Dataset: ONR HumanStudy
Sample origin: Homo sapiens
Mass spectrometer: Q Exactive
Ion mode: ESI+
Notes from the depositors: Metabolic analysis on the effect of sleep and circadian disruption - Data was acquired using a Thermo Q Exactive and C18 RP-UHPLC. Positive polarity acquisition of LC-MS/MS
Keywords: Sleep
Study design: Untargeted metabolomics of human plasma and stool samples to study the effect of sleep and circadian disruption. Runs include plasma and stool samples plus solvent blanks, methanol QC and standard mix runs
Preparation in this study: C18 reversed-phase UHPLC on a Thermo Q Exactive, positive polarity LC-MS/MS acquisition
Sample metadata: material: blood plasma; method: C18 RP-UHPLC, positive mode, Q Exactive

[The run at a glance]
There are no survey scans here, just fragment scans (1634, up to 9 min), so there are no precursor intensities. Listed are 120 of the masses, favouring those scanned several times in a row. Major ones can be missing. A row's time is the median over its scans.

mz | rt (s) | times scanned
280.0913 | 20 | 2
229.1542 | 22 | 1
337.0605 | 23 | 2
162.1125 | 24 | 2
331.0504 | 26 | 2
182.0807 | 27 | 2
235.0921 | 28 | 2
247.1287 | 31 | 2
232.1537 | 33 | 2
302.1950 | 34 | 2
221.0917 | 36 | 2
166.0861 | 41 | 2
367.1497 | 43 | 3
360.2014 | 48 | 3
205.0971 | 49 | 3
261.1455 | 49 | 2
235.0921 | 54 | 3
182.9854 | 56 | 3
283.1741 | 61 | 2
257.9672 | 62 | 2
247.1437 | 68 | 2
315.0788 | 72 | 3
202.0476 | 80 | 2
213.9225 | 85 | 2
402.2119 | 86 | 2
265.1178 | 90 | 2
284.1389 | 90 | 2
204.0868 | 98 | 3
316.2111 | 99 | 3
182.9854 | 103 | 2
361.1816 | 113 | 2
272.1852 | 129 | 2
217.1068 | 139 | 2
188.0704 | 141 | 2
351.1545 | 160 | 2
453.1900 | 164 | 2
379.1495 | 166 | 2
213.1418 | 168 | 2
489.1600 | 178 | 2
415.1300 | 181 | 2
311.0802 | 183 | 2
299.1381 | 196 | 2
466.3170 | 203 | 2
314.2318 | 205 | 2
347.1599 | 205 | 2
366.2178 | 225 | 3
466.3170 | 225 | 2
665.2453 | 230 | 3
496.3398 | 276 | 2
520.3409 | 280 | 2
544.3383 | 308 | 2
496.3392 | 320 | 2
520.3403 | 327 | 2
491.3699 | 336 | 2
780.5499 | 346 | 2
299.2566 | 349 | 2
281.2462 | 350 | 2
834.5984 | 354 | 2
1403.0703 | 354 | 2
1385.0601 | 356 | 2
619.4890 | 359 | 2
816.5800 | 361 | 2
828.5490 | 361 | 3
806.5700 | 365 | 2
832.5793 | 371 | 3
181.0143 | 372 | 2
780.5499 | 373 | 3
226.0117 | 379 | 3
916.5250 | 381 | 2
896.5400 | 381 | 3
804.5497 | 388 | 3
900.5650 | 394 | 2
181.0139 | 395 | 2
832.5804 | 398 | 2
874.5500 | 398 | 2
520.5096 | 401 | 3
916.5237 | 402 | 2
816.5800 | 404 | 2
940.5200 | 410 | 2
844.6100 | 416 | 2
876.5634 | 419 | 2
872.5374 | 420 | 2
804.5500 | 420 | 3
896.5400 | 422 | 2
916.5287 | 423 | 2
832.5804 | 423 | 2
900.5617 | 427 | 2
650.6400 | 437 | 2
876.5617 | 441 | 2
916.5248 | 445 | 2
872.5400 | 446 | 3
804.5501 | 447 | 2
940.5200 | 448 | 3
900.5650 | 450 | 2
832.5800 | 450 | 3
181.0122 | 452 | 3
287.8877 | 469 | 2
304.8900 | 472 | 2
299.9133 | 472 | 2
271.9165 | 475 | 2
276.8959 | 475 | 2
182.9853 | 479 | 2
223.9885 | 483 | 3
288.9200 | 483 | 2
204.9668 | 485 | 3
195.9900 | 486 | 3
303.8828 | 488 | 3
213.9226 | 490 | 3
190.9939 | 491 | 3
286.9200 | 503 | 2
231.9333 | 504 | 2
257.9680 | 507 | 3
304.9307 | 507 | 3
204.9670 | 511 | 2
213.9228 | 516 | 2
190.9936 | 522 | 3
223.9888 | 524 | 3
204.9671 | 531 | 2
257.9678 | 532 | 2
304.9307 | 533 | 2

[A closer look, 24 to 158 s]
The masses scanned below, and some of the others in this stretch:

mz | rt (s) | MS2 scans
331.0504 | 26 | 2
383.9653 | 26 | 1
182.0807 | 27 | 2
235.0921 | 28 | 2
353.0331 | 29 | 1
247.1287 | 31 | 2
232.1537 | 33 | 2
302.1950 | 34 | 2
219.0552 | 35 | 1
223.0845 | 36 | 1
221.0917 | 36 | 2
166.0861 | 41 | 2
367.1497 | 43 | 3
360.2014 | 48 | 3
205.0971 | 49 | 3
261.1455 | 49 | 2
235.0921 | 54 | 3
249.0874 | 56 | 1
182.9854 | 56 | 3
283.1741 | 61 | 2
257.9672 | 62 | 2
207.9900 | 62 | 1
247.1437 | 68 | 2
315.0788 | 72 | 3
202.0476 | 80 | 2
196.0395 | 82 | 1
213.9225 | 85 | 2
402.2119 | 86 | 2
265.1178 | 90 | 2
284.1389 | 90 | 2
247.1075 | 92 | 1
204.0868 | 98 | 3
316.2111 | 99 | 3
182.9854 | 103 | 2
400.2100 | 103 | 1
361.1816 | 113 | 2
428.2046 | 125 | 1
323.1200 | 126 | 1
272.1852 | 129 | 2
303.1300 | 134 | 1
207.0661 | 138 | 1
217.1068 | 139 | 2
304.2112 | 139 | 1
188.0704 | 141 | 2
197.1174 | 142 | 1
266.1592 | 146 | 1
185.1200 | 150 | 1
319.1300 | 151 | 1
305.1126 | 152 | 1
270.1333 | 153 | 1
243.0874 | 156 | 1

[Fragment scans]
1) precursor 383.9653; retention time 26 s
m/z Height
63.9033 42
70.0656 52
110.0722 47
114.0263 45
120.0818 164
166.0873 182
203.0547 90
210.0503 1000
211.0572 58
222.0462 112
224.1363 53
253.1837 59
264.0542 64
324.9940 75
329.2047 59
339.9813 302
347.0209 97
Low-mass fragments fit 166.0873 C9H12NO2+, 120.0818 C8H10N+, 70.0656 C4H8N+. Commonly read as 120.0818 (phenylalanine immonium), though other structures fit.

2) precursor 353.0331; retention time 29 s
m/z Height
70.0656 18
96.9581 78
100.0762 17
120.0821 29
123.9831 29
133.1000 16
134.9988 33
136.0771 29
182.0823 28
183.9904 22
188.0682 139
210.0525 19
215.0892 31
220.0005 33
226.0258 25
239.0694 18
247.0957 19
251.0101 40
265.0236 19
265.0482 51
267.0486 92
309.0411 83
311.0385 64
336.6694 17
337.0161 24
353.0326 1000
Low-mass fragments fit 100.0762 C5H10NO+, 70.0656 C4H8N+.

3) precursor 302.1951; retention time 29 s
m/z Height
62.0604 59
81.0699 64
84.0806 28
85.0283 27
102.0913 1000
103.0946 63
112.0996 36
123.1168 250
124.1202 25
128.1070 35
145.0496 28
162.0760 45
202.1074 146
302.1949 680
Tentatively CC1(C)CC(OC(=O)CCC(=O)O)CC(C)(C)N1CCO or a related isomer (C15H27NO5, [M+H]+).
Peak formulas, by exact mass: 302.1949: C15H28NO5+ precursor; 202.1074: C9H16NO4+; 162.0760: C6H12NO4+; 123.1168: C9H15+; 102.0913: C5H12NO+; 81.0699: C6H9+; 62.0604: C2H8NO+

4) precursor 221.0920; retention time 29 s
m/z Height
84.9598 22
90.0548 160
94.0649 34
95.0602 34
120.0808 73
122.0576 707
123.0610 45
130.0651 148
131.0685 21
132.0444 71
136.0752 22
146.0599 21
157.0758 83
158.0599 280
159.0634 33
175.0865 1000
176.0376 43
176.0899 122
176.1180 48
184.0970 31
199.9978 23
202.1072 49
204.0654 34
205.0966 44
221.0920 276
Tentatively Oxindolylalanine, NC(CC1C(=O)Nc2ccccc21)C(=O)O (C11H12N2O3, [M+H]+).
Ranked candidates for C11H12N2O3 [M+H]+: Oxindolylalanine, NC(CC1C(=O)Nc2ccccc21)C(=O)O (0.56); 2-amino-3-(2-oxo-1,3-dihydroindol-7-yl)propanoic acid, NC(Cc1cccc2c1NC(=O)C2)C(=O)O (0.04); not listed (0.40)
Peak formulas, by exact mass: 221.0920: C11H13N2O3+ precursor; 175.0865: C10H11N2O+ (CH2O2 lost); 158.0599: C10H8NO+ (CH5NO2 lost); 157.0758: C10H9N2+ (CH2O2 + H2O lost); 132.0444: C8H6NO+ (C3H7NO2 lost); 130.0651: C9H8N+ (C2H5NO3 lost); 120.0808: C8H10N+; 90.0548: C3H8NO2+

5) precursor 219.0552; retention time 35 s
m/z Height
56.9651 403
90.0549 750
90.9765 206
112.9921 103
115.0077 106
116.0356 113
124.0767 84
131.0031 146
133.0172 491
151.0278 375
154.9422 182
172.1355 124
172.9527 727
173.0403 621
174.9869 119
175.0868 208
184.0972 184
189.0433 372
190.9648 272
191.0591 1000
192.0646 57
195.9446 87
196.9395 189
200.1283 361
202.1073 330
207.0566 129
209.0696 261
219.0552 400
Low-mass fragments fit 124.0767 C7H10NO+, 90.0549 C3H8NO2+.

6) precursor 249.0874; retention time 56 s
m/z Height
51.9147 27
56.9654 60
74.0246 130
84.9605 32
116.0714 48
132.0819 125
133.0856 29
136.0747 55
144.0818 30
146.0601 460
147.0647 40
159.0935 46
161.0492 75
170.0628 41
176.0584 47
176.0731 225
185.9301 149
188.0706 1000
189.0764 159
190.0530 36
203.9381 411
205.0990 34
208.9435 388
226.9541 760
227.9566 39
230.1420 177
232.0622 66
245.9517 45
Ion C12H13N2O4+, likely [M+H]+ of C12H12N2O4; structure open. Some main peaks are unassigned, so the spectrum may be mixed.

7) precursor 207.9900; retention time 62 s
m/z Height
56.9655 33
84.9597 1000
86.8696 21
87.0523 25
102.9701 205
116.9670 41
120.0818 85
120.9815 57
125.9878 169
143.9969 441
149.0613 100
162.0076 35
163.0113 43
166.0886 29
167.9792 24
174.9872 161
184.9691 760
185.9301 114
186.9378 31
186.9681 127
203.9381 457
Likely inorganic or metal-containing ion.

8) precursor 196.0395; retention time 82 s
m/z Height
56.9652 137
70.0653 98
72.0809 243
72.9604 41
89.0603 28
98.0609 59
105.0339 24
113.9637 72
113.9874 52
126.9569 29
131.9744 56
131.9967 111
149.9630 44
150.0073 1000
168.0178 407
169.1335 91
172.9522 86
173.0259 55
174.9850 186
Low-mass fragments fit 98.0609 C5H8NO+.

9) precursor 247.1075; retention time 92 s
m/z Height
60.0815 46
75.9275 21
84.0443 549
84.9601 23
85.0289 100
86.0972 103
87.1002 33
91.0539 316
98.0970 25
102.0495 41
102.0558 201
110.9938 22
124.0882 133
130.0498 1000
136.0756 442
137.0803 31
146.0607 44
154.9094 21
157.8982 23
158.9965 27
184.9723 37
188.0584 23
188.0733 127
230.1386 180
Likely Phenylacetylglutamine, NC(=O)CCC(NC(=O)Cc1ccccc1)C(=O)O (C13H16N2O4, [M+H-H2O]+). Likely class: Carboxylic acids and derivatives.
Ranked candidates: Phenylacetylglutamine, NC(=O)CCC(NC(=O)Cc1ccccc1)C(=O)O as [M+H-H2O]+ (0.86); Antineoplaston A10, O=C1CCC(NC(=O)Cc2ccccc2)C(=O)N1 as [M+H]+ (0.07); not listed (0.07)
Peak formulas, by exact mass: 146.0607: C9H8NO+; 136.0756: C8H10NO+ from *NC(=O)Cc1ccccc1; 130.0498: C5H8NO3+ from *C(CCC(N)=O)C(=O)O; 102.0558: C4H8NO2+; 91.0539: C7H7+ benzyl/tropylium; 85.0289: C4H5O2+; 84.0443: C4H6NO+; 60.0815: C3H10N+

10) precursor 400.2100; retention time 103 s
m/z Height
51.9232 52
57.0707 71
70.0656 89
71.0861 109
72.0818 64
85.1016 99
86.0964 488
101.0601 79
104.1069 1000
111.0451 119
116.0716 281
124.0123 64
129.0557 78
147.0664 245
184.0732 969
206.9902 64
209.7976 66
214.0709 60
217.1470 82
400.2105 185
A weak lead: LPC 8:0;O, C16H34NO8P, [M+H]+.
Peak formulas, by exact mass: 400.2105: C16H35NO8P+ precursor; 214.0709: C9H12NO5+; 184.0732: C5H15NO4P+; 129.0557: C6H9O3+; 116.0716: C5H10NO2+; 111.0451: C6H7O2+; 104.1069: C5H14NO+; 101.0601: C5H9O2+; 86.0964: C5H12N+; 85.1016: C6H13+; 72.0818: C4H10N+; 71.0861: C5H11+; 70.0656: C4H8N+; 57.0707: C4H9+

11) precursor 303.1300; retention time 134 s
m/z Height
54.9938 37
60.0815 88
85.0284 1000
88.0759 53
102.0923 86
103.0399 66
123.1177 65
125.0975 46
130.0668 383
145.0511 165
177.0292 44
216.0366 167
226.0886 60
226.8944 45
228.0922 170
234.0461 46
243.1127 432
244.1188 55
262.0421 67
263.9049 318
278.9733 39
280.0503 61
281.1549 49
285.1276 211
Tentative composition C10H23O10+. May be an in-source fragment. Some main peaks are unassigned, so the spectrum may be mixed.

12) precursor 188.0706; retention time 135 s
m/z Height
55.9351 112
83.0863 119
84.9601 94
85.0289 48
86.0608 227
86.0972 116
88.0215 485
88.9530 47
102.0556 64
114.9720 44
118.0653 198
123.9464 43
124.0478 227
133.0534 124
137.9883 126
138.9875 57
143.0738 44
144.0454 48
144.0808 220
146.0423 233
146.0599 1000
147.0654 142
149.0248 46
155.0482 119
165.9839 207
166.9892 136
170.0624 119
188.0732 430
Ion formula C11H10NO2+; adduct and structure open.

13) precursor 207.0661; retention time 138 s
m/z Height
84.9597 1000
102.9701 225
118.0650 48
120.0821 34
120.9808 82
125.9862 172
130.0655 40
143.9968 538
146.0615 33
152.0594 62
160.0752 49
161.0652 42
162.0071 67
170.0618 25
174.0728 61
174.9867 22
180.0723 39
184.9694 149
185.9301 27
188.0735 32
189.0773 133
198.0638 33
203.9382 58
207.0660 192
Likely calcium adduct ion: CaC5H15N2O4+.

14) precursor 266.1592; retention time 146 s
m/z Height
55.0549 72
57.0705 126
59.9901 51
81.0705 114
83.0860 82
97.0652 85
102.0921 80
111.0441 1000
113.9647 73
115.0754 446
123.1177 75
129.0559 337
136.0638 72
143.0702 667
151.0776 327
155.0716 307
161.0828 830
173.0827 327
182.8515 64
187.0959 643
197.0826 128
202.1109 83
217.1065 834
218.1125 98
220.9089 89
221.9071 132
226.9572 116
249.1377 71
Ion formula C11H24NO6+; adduct and structure open.
Peak formulas, by exact mass: 217.1065: C10H17O5+; 187.0959: C9H15O4+; 161.0828: C10H11NO+•; 143.0702: C7H11O3+; 123.1177: C9H15+; 115.0754: C6H11O2+; 111.0441: C6H7O2+; 97.0652: C6H9O+; 83.0860: C6H11+; 81.0705: C6H9+; 57.0705: C4H9+; 55.0549: C4H7+

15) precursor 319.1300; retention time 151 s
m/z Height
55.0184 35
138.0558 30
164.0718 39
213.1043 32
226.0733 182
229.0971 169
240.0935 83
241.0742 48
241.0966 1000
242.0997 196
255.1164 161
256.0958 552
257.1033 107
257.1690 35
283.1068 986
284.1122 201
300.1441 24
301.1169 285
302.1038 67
Ion C16H19N2O5+, likely [M+H]+ of C16H18N2O5; structure open.
Ranked candidates for C16H18N2O5 [M+H]+: C=CC1=C(C)C(=O)NC1(O)C=C1NC(=O)C(CCC(=O)O)=C1C (0.19); C=CC1=C(C)C(=O)NC1=CC1(O)NC(=O)C(CCC(=O)O)=C1C (0.08); C=CC1=C(C)C(O)(C=C2NC(=O)C(CCC(=O)O)=C2C)NC1=O (0.06); not listed (0.67)
Peak formulas, by exact mass: 302.1038: C16H16NO5+ (NH3 lost); 301.1169: C16H17N2O4+ (H2O lost); 283.1068: C16H15N2O3+ (2 H2O lost); 257.1033: C15H15NO3+•; 256.0958: C15H14NO3+ (CH5NO2 lost); 241.0966: C14H13N2O2+ (C2H6O3 lost); 229.0971: C13H13N2O2+ (C3H6O3 lost); 226.0733: C13H10N2O2+•

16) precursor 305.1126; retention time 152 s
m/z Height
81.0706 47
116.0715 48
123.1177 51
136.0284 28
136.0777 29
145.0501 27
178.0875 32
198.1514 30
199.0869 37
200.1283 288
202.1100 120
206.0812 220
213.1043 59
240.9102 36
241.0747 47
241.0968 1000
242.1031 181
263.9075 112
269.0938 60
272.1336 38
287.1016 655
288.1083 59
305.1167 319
Formula C15H16N2O5 ([M+H]+), rings plus double bonds: 9. No structure assigned.
Peak formulas, by exact mass: 287.1016: C15H15N2O4+ (H2O lost); 269.0938: C15H13N2O3+ (2 H2O lost); 241.0968: C14H13N2O2+ (CH2O2 + H2O lost); 206.0812: C11H12NO3+ (C4H5NO2 lost); 202.1100: C12H14N2O+•; 116.0715: C5H10NO2+; 81.0706: C6H9+

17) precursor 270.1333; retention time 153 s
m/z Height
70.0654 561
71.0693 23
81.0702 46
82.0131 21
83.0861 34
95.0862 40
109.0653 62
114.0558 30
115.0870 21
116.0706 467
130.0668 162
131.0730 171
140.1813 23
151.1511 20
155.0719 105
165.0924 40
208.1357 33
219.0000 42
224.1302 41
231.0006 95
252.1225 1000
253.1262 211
Ion C13H20NO5+, likely [M+H]+ of C13H19NO5; structure open. Likely class: Carboxylic acids and derivatives.
Ranked candidates for C13H19NO5 [M+H]+: O=C(O)C1CCCCC1C(=O)N1CCCC1C(=O)O (in silico) (0.18); not listed (0.82)
Peak formulas, by exact mass: 252.1225: C13H18NO4+ (H2O lost); 155.0719: C11H9N+•; 131.0730: C9H9N+•; 116.0706: C5H10NO2+; 109.0653: C7H9O+; 81.0702: C6H9+; 70.0654: C4H8N+

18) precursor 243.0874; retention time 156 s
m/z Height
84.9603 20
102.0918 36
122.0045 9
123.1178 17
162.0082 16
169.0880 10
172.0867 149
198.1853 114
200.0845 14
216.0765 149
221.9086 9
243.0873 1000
C12H10N4O2, seen as [M+H]+; assigned to lumichrome, Cc1cc2nc3[nH]c(=O)[nH]c(=O)c3nc2cc1C. Likely class: Pteridines and derivatives.
Ranked candidates for C12H10N4O2 [M+H]+: lumichrome, Cc1cc2nc3[nH]c(=O)[nH]c(=O)c3nc2cc1C (0.95); not listed (0.05)
Peak formulas, by exact mass: 243.0873: C12H11N4O2+ precursor; 216.0765: C11H10N3O2+ (HCN lost); 172.0867: C10H10N3+ (C2HNO2 lost)

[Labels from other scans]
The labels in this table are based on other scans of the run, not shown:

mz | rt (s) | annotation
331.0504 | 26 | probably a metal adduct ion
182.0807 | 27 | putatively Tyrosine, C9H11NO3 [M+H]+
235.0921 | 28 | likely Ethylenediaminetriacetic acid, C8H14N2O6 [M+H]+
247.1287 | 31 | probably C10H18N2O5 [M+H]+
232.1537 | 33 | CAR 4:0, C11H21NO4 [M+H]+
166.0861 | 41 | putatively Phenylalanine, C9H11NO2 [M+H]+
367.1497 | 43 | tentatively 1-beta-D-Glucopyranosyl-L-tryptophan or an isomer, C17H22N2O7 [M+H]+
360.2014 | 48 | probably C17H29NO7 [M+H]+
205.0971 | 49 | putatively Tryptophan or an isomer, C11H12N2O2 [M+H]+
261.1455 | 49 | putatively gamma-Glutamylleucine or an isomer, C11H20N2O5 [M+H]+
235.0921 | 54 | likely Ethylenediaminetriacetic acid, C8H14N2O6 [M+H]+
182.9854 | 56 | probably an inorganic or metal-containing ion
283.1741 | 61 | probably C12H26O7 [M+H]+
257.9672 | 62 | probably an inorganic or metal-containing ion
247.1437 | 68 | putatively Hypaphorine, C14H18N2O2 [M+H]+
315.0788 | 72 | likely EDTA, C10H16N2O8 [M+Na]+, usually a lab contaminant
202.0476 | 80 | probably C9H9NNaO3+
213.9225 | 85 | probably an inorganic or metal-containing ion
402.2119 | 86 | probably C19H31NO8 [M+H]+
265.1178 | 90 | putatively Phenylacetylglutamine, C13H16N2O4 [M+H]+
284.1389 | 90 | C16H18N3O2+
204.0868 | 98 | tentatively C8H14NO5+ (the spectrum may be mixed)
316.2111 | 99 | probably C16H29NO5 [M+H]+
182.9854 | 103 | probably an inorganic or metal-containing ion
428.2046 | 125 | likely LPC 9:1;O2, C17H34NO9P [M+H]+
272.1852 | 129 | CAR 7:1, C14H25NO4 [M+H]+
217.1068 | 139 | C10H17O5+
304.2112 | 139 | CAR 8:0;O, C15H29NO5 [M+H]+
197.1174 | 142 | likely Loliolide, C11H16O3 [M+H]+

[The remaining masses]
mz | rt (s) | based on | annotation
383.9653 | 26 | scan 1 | unassigned
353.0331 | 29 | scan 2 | unassigned
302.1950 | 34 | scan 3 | tentatively CC1(C)CC(OC(=O)CCC(=O)O)CC(C)(C)N1CCO or an isomer, C15H27NO5 [M+H]+, usually a lab contaminant
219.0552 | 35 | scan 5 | unassigned
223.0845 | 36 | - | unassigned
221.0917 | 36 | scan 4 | tentatively Oxindolylalanine, C11H12N2O3 [M+H]+
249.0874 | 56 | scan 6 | probably C12H12N2O4 [M+H]+ (the spectrum may be mixed)
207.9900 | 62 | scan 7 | probably an inorganic or metal-containing ion
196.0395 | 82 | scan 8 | unassigned
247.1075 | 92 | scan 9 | likely Phenylacetylglutamine, C13H16N2O4 [M+H-H2O]+
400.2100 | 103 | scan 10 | tentatively LPC 8:0;O, C16H34NO8P [M+H]+
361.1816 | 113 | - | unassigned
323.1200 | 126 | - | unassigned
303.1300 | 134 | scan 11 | tentatively C10H23O10+ (the spectrum may be mixed)
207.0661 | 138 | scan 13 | probably a calcium adduct ion
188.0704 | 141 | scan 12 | probably C11H10NO2+
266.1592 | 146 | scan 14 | C11H24NO6+
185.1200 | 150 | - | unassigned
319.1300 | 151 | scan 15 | probably C16H18N2O5 [M+H]+
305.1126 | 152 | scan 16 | probably C15H16N2O5 [M+H]+
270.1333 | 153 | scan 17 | probably C13H19NO5 [M+H]+
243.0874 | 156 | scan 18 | lumichrome, C12H10N4O2 [M+H]+